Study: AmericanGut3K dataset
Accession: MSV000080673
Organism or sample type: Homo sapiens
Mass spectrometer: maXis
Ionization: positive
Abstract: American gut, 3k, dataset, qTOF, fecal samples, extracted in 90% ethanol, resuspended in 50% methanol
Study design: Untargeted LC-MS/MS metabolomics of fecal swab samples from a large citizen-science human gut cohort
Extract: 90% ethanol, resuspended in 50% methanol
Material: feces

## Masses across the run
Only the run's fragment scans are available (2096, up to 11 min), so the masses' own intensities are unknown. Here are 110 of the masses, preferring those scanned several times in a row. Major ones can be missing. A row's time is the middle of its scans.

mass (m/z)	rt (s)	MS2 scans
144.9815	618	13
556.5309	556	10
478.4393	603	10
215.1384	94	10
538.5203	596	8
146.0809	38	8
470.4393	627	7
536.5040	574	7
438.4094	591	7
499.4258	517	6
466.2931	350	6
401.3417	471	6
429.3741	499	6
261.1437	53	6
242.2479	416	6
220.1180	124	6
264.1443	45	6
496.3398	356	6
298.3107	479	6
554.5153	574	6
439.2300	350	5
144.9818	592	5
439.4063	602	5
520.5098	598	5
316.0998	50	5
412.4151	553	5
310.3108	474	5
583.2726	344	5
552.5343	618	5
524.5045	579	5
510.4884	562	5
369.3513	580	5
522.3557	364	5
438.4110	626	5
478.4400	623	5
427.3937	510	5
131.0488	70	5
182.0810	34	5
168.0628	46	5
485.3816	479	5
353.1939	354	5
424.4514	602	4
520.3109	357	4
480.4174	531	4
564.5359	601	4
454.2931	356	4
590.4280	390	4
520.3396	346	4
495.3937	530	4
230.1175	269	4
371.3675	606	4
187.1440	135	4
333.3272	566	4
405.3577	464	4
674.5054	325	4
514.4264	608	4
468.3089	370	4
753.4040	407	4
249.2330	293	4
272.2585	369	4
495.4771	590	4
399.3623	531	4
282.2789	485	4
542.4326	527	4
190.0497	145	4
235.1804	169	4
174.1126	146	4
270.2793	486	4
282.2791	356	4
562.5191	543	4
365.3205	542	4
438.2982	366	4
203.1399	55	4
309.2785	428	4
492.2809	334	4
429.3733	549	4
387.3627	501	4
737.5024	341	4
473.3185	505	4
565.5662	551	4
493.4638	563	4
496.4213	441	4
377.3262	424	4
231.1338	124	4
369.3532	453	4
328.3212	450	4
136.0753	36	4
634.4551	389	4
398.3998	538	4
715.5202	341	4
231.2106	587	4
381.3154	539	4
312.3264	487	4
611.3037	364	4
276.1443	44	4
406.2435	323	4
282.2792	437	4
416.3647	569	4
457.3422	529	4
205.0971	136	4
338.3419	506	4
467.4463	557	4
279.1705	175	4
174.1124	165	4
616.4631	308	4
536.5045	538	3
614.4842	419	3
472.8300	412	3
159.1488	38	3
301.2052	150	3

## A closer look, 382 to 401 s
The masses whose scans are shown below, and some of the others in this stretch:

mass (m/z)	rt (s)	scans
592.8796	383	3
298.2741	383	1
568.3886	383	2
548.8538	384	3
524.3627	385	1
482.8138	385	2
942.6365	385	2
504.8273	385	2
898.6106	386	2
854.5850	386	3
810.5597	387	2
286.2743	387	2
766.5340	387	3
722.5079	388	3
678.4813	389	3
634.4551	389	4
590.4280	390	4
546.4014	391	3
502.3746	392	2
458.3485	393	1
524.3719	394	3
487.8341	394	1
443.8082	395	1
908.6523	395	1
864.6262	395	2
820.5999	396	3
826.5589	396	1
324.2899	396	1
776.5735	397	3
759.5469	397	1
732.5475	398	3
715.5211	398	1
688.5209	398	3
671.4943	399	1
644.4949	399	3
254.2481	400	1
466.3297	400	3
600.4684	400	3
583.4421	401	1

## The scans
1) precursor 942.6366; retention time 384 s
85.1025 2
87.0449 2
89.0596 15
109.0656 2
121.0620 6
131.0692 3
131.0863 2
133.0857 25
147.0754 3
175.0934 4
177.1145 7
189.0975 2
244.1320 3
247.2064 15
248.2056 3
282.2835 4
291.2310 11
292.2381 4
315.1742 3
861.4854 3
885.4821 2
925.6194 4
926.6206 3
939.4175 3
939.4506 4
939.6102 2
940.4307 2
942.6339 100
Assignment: Fragments with one fitting formula: 133.0857 C6H13O3+, 89.0596 C4H9O2+. Possible markers: 133.0857 (polyethylene glycol unit), 89.0596 (polyethylene glycol unit).

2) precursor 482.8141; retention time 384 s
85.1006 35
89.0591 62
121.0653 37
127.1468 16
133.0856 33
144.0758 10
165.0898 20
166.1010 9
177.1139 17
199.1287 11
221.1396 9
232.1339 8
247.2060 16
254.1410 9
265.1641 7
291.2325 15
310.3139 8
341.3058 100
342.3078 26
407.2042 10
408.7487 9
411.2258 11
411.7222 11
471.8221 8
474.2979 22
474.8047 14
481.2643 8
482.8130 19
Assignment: Fragments with one fitting formula: 133.0856 C6H13O3+, 89.0591 C4H9O2+, 85.1006 C6H13+. Possible markers: 133.0856 (polyethylene glycol unit), 89.0591 (polyethylene glycol unit).

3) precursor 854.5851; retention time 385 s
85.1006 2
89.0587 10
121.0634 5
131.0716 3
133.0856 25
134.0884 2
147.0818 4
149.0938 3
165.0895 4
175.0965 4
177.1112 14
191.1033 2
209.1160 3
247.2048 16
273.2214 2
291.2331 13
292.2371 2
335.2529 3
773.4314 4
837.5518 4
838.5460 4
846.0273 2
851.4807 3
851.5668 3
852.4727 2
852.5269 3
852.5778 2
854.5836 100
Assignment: Tentatively CCCCCCCCCc1ccc(OCCOCCOCCOCCOCCOCCOCCOCCOCCOCCOCCOCCOCCOCCO)cc1 (C43H80O15, [M+NH4]+). A better scan would help confirm this. Estimated probability 0.66.
Candidates for C43H80O15 [M+NH4]+, with the chance of each:
  CCCCCCCCCc1ccc(OCCOCCOCCOCCOCCOCCOCCOCCOCCOCCOCCOCCOCCOCCO)cc1: 0.66
  something else: 0.34
Peak formulas, by exact mass:
  85.1006: C6H13+
  89.0587: C4H9O2+
  133.0856: C6H13O3+
  175.0965: C8H15O4+
  209.1160: C12H17O3+
  247.2048: C17H27O+
  273.2214: C19H29O+
  854.5836: C43H84NO15+ precursor

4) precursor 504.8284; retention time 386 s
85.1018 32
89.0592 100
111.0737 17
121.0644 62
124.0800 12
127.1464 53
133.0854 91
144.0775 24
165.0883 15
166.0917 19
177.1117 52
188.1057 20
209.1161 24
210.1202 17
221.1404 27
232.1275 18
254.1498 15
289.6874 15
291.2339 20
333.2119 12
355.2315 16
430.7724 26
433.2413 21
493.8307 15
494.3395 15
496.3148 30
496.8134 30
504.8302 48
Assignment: Fragments with one fitting formula: 133.0854 C6H13O3+, 121.0644 C8H9O+, 89.0592 C4H9O2+. Possible markers: 133.0854 (polyethylene glycol unit), 89.0592 (polyethylene glycol unit).

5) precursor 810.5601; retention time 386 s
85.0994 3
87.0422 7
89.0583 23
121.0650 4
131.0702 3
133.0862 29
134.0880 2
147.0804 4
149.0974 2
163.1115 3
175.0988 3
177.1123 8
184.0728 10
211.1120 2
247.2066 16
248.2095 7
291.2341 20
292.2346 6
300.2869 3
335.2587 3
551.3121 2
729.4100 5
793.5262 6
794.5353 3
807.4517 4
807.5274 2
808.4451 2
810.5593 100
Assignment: Fragments with one fitting formula: 163.1115 C11H15O+, 131.0702 C6H11O3+, 121.0650 C8H9O+.

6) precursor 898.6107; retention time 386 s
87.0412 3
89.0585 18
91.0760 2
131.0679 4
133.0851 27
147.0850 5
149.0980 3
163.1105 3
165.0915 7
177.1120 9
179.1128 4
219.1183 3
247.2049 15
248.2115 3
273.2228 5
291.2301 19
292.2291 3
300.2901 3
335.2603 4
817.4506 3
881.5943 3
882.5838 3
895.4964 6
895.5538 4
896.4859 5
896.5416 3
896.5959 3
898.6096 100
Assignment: Ion formula probably C45H88NO16+. A better scan would help confirm this. Estimated probability 0.73.
Candidates for C45H84O16 [M+NH4]+, with the chance of each:
  CCCCCCCCCc1ccc(OCCOCCOCCOCCOCCOCCOCCOCCOCCOCCOCCOCCOCCOCCOCCO)cc1: 0.27
  something else: 0.73
Peak formulas, by exact mass:
  89.0585: C4H9O2+
  91.0760: C4H11O2+
  133.0851: C6H13O3+
  163.1105: C11H15O+
  165.0915: C10H13O2+
  247.2049: C17H27O+
  335.2603: C24H33N+•
  898.6096: C45H88NO16+ precursor

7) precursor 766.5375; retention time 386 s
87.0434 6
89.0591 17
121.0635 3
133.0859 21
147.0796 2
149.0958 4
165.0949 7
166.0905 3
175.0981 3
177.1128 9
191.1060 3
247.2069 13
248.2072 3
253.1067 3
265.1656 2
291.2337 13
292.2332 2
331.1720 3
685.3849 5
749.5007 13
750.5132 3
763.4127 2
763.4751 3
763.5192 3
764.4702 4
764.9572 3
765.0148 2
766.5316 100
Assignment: Fragments with one fitting formula: 149.0958 C10H13O+, 147.0796 C10H11O+, 133.0859 C6H13O3+, 89.0591 C4H9O2+, 87.0434 C4H7O2+. Possible markers: 133.0859 (polyethylene glycol unit), 89.0591 (polyethylene glycol unit).

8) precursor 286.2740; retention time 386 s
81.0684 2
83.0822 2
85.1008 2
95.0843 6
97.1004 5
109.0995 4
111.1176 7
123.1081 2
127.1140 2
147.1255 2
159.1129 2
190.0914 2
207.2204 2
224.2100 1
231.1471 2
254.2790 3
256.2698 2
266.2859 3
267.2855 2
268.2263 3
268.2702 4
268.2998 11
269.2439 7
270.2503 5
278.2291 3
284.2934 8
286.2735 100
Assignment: C17H36NO2+; most likely C17H35NO2 as [M+H]+. No structure assigned.

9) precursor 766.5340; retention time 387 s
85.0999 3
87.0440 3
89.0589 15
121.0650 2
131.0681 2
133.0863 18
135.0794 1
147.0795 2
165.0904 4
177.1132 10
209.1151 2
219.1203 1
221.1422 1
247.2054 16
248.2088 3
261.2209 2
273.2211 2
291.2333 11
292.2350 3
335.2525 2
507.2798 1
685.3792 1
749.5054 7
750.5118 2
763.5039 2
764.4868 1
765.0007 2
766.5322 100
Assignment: Ion formula probably C39H76NO13+. Estimated probability 0.59.
Candidates for C39H72O13 [M+NH4]+, with the chance of each:
  CCCCCCCCCc1ccc(OCCOCCOCCOCCOCCOCCOCCOCCOCCOCCOCCOCCO)cc1: 0.48
  something else: 0.52
Peak formulas, by exact mass:
  87.0440: C4H7O2+
  89.0589: C4H9O2+
  121.0650: C8H9O+
  133.0863: C6H13O3+
  135.0794: C9H11O+
  147.0795: C10H11O+
  165.0904: C10H13O2+
  247.2054: C17H27O+
  261.2209: C18H29O+
  273.2211: C19H29O+
  507.2798: C24H43O11+
  766.5322: C39H76NO13+ precursor

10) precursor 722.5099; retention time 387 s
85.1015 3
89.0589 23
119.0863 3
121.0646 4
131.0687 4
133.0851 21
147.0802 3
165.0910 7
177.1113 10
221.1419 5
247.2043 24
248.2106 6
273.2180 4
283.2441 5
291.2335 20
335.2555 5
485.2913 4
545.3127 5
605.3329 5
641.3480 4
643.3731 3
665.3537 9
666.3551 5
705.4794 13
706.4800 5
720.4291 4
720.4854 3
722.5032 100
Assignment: Fragments with one fitting formula: 165.0910 C10H13O2+, 121.0646 C8H9O+.

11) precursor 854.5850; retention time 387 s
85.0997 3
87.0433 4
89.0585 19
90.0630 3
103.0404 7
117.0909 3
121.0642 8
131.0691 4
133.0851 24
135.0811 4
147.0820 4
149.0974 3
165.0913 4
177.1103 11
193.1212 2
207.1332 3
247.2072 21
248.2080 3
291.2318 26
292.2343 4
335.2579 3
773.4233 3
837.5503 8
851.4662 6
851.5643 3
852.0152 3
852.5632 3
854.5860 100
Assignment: Ion formula probably C43H84NO15+. A better scan would help confirm this. Estimated probability 0.73.
Candidates for C43H80O15 [M+NH4]+, with the chance of each:
  CCCCCCCCCc1ccc(OCCOCCOCCOCCOCCOCCOCCOCCOCCOCCOCCOCCOCCOCCO)cc1: 0.30
  something else: 0.70
Peak formulas, by exact mass:
  87.0433: C4H7O2+
  89.0585: C4H9O2+
  117.0909: C6H13O2+
  121.0642: C8H9O+
  131.0691: C6H11O3+
  133.0851: C6H13O3+
  135.0811: C9H11O+
  165.0913: C10H13O2+
  193.1212: C12H17O2+
  291.2318: C19H31O2+
  335.2579: C21H35O3+
  854.5860: C43H84NO15+ precursor

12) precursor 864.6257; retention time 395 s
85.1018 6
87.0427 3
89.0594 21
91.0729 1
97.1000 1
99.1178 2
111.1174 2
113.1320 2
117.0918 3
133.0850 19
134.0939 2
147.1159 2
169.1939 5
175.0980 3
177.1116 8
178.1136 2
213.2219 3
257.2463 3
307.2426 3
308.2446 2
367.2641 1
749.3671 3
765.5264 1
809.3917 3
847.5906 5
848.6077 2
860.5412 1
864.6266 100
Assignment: C42H90NO16+; most likely C42H86O16 as [M+NH4]+. No structure assigned. Estimated probability 0.74.
Peak formulas, by exact mass:
  85.1018: C6H13+
  89.0594: C4H9O2+
  97.1000: C7H13+
  111.1174: C8H15+
  113.1320: C8H17+
  133.0850: C6H13O3+
  147.1159: C11H15+
  169.1939: C12H25+
  175.0980: C11H13NO+•
  257.2463: C16H33O2+
  864.6266: C42H90NO16+ precursor

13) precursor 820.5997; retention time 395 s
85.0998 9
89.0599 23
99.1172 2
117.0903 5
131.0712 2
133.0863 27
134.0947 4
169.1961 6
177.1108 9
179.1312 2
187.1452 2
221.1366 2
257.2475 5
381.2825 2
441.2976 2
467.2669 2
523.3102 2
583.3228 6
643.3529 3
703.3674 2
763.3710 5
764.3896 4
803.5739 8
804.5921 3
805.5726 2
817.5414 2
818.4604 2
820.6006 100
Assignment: [M+NH4]+ of C40H82O15; a weak lead is CCCCCCCCCCCCOCCOCCOCCOCCOCCOCCOCCOCCOCCOCCOCCOCCOCCOCCO or something close to it. Estimated probability 0.51. Class: Organooxygen compounds. A better scan would help confirm this.
Peak formulas, by exact mass:
  89.0599: C4H9O2+
  99.1172: C7H15+
  117.0903: C6H13O2+
  133.0863: C6H13O3+
  257.2475: C16H33O2+
  441.2976: C28H41O4+
  820.6006: C40H86NO15+ precursor

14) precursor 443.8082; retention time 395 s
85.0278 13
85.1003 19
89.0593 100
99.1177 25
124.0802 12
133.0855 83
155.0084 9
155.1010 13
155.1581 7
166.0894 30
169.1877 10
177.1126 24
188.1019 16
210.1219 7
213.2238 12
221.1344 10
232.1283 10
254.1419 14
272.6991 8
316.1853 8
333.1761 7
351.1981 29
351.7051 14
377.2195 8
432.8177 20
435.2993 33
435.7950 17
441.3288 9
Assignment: Fragments with one fitting formula: 133.0855 C6H13O3+, 89.0593 C4H9O2+, 85.0278 C4H5O2+. Possible markers: 133.0855 (polyethylene glycol unit), 89.0593 (polyethylene glycol unit).

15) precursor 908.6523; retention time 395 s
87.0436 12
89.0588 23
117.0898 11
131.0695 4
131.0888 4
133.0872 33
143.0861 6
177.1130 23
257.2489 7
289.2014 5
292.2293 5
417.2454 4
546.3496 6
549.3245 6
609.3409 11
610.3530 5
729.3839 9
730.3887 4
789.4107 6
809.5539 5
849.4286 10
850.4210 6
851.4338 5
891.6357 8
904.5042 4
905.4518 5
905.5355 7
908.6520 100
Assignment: Ion formula probably C44H94NO17+. A better scan would help confirm this.

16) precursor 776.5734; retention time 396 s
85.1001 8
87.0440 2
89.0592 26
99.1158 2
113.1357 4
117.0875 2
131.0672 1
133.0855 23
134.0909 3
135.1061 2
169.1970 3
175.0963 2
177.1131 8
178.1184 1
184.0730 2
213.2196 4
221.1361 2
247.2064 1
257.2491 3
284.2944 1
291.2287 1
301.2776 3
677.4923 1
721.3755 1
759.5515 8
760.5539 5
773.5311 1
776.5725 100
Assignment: C38H82NO14+; most likely C38H78O14 as [M+NH4]+. No structure assigned. A better scan would help confirm this. Estimated probability 0.86.
Candidates for C38H78O14 [M+NH4]+, with the chance of each:
  CCCCCCCCCCCCOCCOCCOCCOCCOCCOCCOCCOCCOCCOCCOCCOCCOCCO: 0.37
  something else: 0.63
Peak formulas, by exact mass:
  85.1001: C6H13+
  87.0440: C4H7O2+
  89.0592: C4H9O2+
  99.1158: C7H15+
  133.0855: C6H13O3+
  175.0963: C8H15O4+
  284.2944: C18H38NO+
  776.5725: C38H82NO14+ precursor

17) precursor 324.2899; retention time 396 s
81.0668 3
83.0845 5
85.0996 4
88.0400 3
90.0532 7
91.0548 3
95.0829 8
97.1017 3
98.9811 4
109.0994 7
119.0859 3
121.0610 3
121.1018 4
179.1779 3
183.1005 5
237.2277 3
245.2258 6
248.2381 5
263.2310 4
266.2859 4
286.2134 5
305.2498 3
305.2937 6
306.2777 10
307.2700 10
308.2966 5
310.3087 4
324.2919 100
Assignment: Precursor loses H2O to 306.2777.

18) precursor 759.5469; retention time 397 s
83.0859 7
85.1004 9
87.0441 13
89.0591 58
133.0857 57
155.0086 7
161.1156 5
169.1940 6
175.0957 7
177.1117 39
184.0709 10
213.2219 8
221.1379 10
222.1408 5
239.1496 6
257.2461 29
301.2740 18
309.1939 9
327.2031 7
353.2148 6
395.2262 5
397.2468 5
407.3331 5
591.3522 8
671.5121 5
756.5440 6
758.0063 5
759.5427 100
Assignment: Appears at about the same time as scan 16, and the two masses fit one molecule, C38H78O14, as [M+NH4]+ there and [M+H]+ here. So this ion is probably C38H79O14+.
Candidates for C38H78O14 [M+H]+, with the chance of each:
  CCCCCCCCCCCCOCCOCCOCCOCCOCCOCCOCCOCCOCCOCCOCCOCCOCCO: 0.38
  something else: 0.62
Peak formulas, by exact mass:
  83.0859: C6H11+
  85.1004: C6H13+
  87.0441: C4H7O2+
  89.0591: C4H9O2+
  133.0857: C6H13O3+
  169.1940: C12H25+
  175.0957: C8H15O4+
  221.1379: C10H21O5+
  257.2461: C16H33O2+
  395.2262: C18H35O9+
  759.5427: C38H79O14+ precursor

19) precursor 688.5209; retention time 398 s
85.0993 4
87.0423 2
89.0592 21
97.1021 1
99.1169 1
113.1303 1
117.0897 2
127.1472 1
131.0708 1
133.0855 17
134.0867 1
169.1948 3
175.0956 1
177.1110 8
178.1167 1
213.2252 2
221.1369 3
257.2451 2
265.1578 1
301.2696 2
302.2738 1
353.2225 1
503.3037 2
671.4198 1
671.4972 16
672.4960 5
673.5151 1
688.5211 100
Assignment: C34H74NO12+; most likely C34H70O12 as [M+NH4]+. No structure assigned. Estimated probability 0.78. Class: Organooxygen compounds. A better scan would help confirm this.
Candidates for C34H70O12 [M+NH4]+, with the chance of each:
  CCCCCCCCCCCCOCCOCCOCCOCCOCCOCCOCCOCCOCCOCCOCCO: 0.34
  CCCCCCOCCOCCOCCOCCOCCOCCOCCOCCOCCOCCOCCOCCCCCC: 0.08
  CCCCCCCCCOCCOCCOCCOCCOCCOCCOCCOCCOCCOCCOCCOCCC: 0.04
  CCCCCCCOCCOCCOCCOCCOCCOCCOCCOCCOCCOCCOCCOCCCCC: 0.03
  something else: 0.51
Peak formulas, by exact mass:
  89.0592: C4H9O2+
  99.1169: C7H15+
  127.1472: C9H19+
  133.0855: C6H13O3+
  169.1948: C12H25+
  221.1369: C10H21O5+
  265.1578: C19H21O+
  503.3037: C22H47O12+ (loss of C12H27N)
  688.5211: C34H74NO12+ precursor

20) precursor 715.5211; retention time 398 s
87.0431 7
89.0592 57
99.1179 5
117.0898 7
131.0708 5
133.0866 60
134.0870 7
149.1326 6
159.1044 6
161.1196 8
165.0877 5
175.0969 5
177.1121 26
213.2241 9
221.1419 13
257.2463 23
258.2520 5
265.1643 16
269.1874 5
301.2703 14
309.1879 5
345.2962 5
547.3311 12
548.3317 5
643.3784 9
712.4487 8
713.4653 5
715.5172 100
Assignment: C36H75O13+; most likely C36H74O13 as [M+H]+. No structure assigned. A better scan would help confirm this. Estimated probability 0.76.
Candidates for C36H74O13 [M+H]+, with the chance of each:
  CCCCCCCCCCCCOCCOCCOCCOCCOCCOCCOCCOCCOCCOCCOCCOCCO: 0.35
  CCCCCCCCCCCCOCCCOCOCCOCCOCCOCCOCCOCCOCCOCCOCCOCCO: 0.05
  something else: 0.60
Peak formulas, by exact mass:
  87.0431: C4H7O2+
  89.0592: C4H9O2+
  117.0898: C6H13O2+
  131.0708: C6H11O3+
  149.1326: C11H17+
  175.0969: C8H15O4+
  257.2463: C16H33O2+
  265.1643: C12H25O6+
  547.3311: C24H51O13+ (loss of C12H24)
  715.5172: C36H75O13+ precursor

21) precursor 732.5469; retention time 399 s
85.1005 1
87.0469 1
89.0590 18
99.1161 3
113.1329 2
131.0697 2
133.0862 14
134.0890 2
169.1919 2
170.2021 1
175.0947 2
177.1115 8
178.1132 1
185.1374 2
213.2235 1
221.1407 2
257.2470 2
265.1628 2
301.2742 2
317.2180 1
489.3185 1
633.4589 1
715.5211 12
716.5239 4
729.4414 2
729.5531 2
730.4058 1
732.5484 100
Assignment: Comes out with scan 20, and together they fit one molecule, C36H74O13, as [M+H]+ there and [M+NH4]+ here. [M+NH4]+ of C36H74O13; a weak lead is CCCCCCCCCCCCOCCOCCOCCOCCOCCOCCOCCOCCOCCOCCOCCOCCO or something close to it. Estimated probability 0.52.
Candidates for C36H74O13 [M+NH4]+, with the chance of each:
  CCCCCCCCCCCCOCCOCCOCCOCCOCCOCCOCCOCCOCCOCCOCCOCCO: 0.42
  something else: 0.58
Peak formulas, by exact mass:
  85.1005: C6H13+
  89.0590: C4H9O2+
  99.1161: C7H15+
  113.1329: C8H17+
  131.0697: C6H11O3+
  133.0862: C6H13O3+
  221.1407: C13H19NO2+•
  257.2470: C16H33O2+
  732.5484: C36H78NO13+ precursor

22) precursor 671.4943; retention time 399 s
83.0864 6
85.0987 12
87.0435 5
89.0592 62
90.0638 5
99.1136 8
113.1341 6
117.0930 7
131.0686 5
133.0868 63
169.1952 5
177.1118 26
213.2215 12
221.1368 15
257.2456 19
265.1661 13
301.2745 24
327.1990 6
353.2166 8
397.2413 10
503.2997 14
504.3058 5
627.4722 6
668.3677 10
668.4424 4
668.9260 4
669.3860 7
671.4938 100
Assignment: Appears at about the same time as scan 19, and the two masses fit one molecule, C34H70O12, as [M+NH4]+ there and [M+H]+ here. The ion is then C34H71O12+.

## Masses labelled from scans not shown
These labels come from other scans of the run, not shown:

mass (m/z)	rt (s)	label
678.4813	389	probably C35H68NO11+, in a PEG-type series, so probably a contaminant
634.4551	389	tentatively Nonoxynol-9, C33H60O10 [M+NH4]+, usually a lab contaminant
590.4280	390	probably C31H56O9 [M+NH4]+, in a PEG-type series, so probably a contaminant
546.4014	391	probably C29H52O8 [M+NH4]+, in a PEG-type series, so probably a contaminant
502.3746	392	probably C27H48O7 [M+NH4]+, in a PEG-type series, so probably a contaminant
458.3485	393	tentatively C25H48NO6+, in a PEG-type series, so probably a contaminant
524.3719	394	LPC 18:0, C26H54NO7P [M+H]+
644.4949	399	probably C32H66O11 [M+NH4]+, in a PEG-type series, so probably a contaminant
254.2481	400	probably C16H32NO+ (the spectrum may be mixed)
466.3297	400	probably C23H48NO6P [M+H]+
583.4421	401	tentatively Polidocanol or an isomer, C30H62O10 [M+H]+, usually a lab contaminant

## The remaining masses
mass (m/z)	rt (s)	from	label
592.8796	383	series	probably a PEG-type polymer or detergent, one of a series with steps of C2H4O
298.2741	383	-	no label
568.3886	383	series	probably a PEG-type polymer or detergent, one of a series with steps of C2H4O
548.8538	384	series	probably a PEG-type polymer or detergent, one of a series with steps of C2H4O
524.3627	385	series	probably a PEG-type polymer or detergent, one of a series with steps of C2H4O
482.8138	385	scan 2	no label
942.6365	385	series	probably a PEG-type polymer or detergent, one of a series with steps of C2H4O
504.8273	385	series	probably a PEG-type polymer or detergent, one of a series with steps of C2H4O
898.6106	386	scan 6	tentatively C45H88NO16+, in a PEG-type series, so probably a contaminant
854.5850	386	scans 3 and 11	tentatively CCCCCCCCCc1ccc(OCCOCCOCCOCCOCCOCCOCCOCCOCCOCCOCCOCCOCCOCCO)cc1, C43H80O15 [M+NH4]+, usually a lab contaminant
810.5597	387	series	probably a PEG-type polymer or detergent, one of a series with steps of C2H4O
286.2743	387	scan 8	probably C17H35NO2 [M+H]+
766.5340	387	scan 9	tentatively C39H76NO13+, in a PEG-type series, so probably a contaminant
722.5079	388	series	probably a PEG-type polymer or detergent, one of a series with steps of C2H4O
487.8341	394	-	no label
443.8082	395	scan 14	no label
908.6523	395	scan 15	tentatively C44H94NO17+, in a PEG-type series, so probably a contaminant
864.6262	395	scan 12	probably C42H86O16 [M+NH4]+, in a PEG-type series, so probably a contaminant
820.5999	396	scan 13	tentatively CCCCCCCCCCCCOCCOCCOCCOCCOCCOCCOCCOCCOCCOCCOCCOCCOCCOCCO or an isomer, C40H82O15 [M+NH4]+, usually a lab contaminant
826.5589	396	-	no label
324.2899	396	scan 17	no label
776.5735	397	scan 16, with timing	probably [M+NH4]+ of the molecule that gives 759.5469 (C38H78O14)
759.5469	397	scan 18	probably C38H78O14 [M+H]+
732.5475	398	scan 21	tentatively CCCCCCCCCCCCOCCOCCOCCOCCOCCOCCOCCOCCOCCOCCOCCOCCO or an isomer, C36H74O13 [M+NH4]+, usually a lab contaminant
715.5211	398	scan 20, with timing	probably [M+H]+ of the molecule that gives 732.5475 (C36H74O13), usually a lab contaminant
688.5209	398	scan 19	probably C34H70O12 [M+NH4]+, in a PEG-type series, so probably a contaminant
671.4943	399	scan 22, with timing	probably [M+H]+ of the molecule that gives 688.5209 (C34H70O12), in a PEG-type series, so probably a contaminant
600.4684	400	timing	probably [M+NH4]+ of the molecule that gives 583.4421 (tentatively Polidocanol or an isomer), usually a lab contaminant

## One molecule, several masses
- At 397 s, 2 masses probably come from one molecule, C38H78O14: 759.5469 [M+H]+ and 776.5735 [M+NH4]+.
- At 398 s, 2 masses probably come from one molecule, tentatively CCCCCCCCCCCCOCCOCCOCCOCCOCCOCCOCCOCCOCCOCCOCCOCCO or an isomer (C36H74O13), usually a lab contaminant: 732.5475 [M+NH4]+ and 715.5211 [M+H]+.
- At 398 s, 2 masses probably come from one molecule, C34H70O12, in a PEG-type series, so probably a contaminant: 688.5209 [M+NH4]+ and 671.4943 [M+H]+.
- At 401 s, 2 masses probably come from one molecule, tentatively Polidocanol or an isomer (C30H62O10), usually a lab contaminant: 583.4421 [M+H]+ and 600.4684 [M+NH4]+.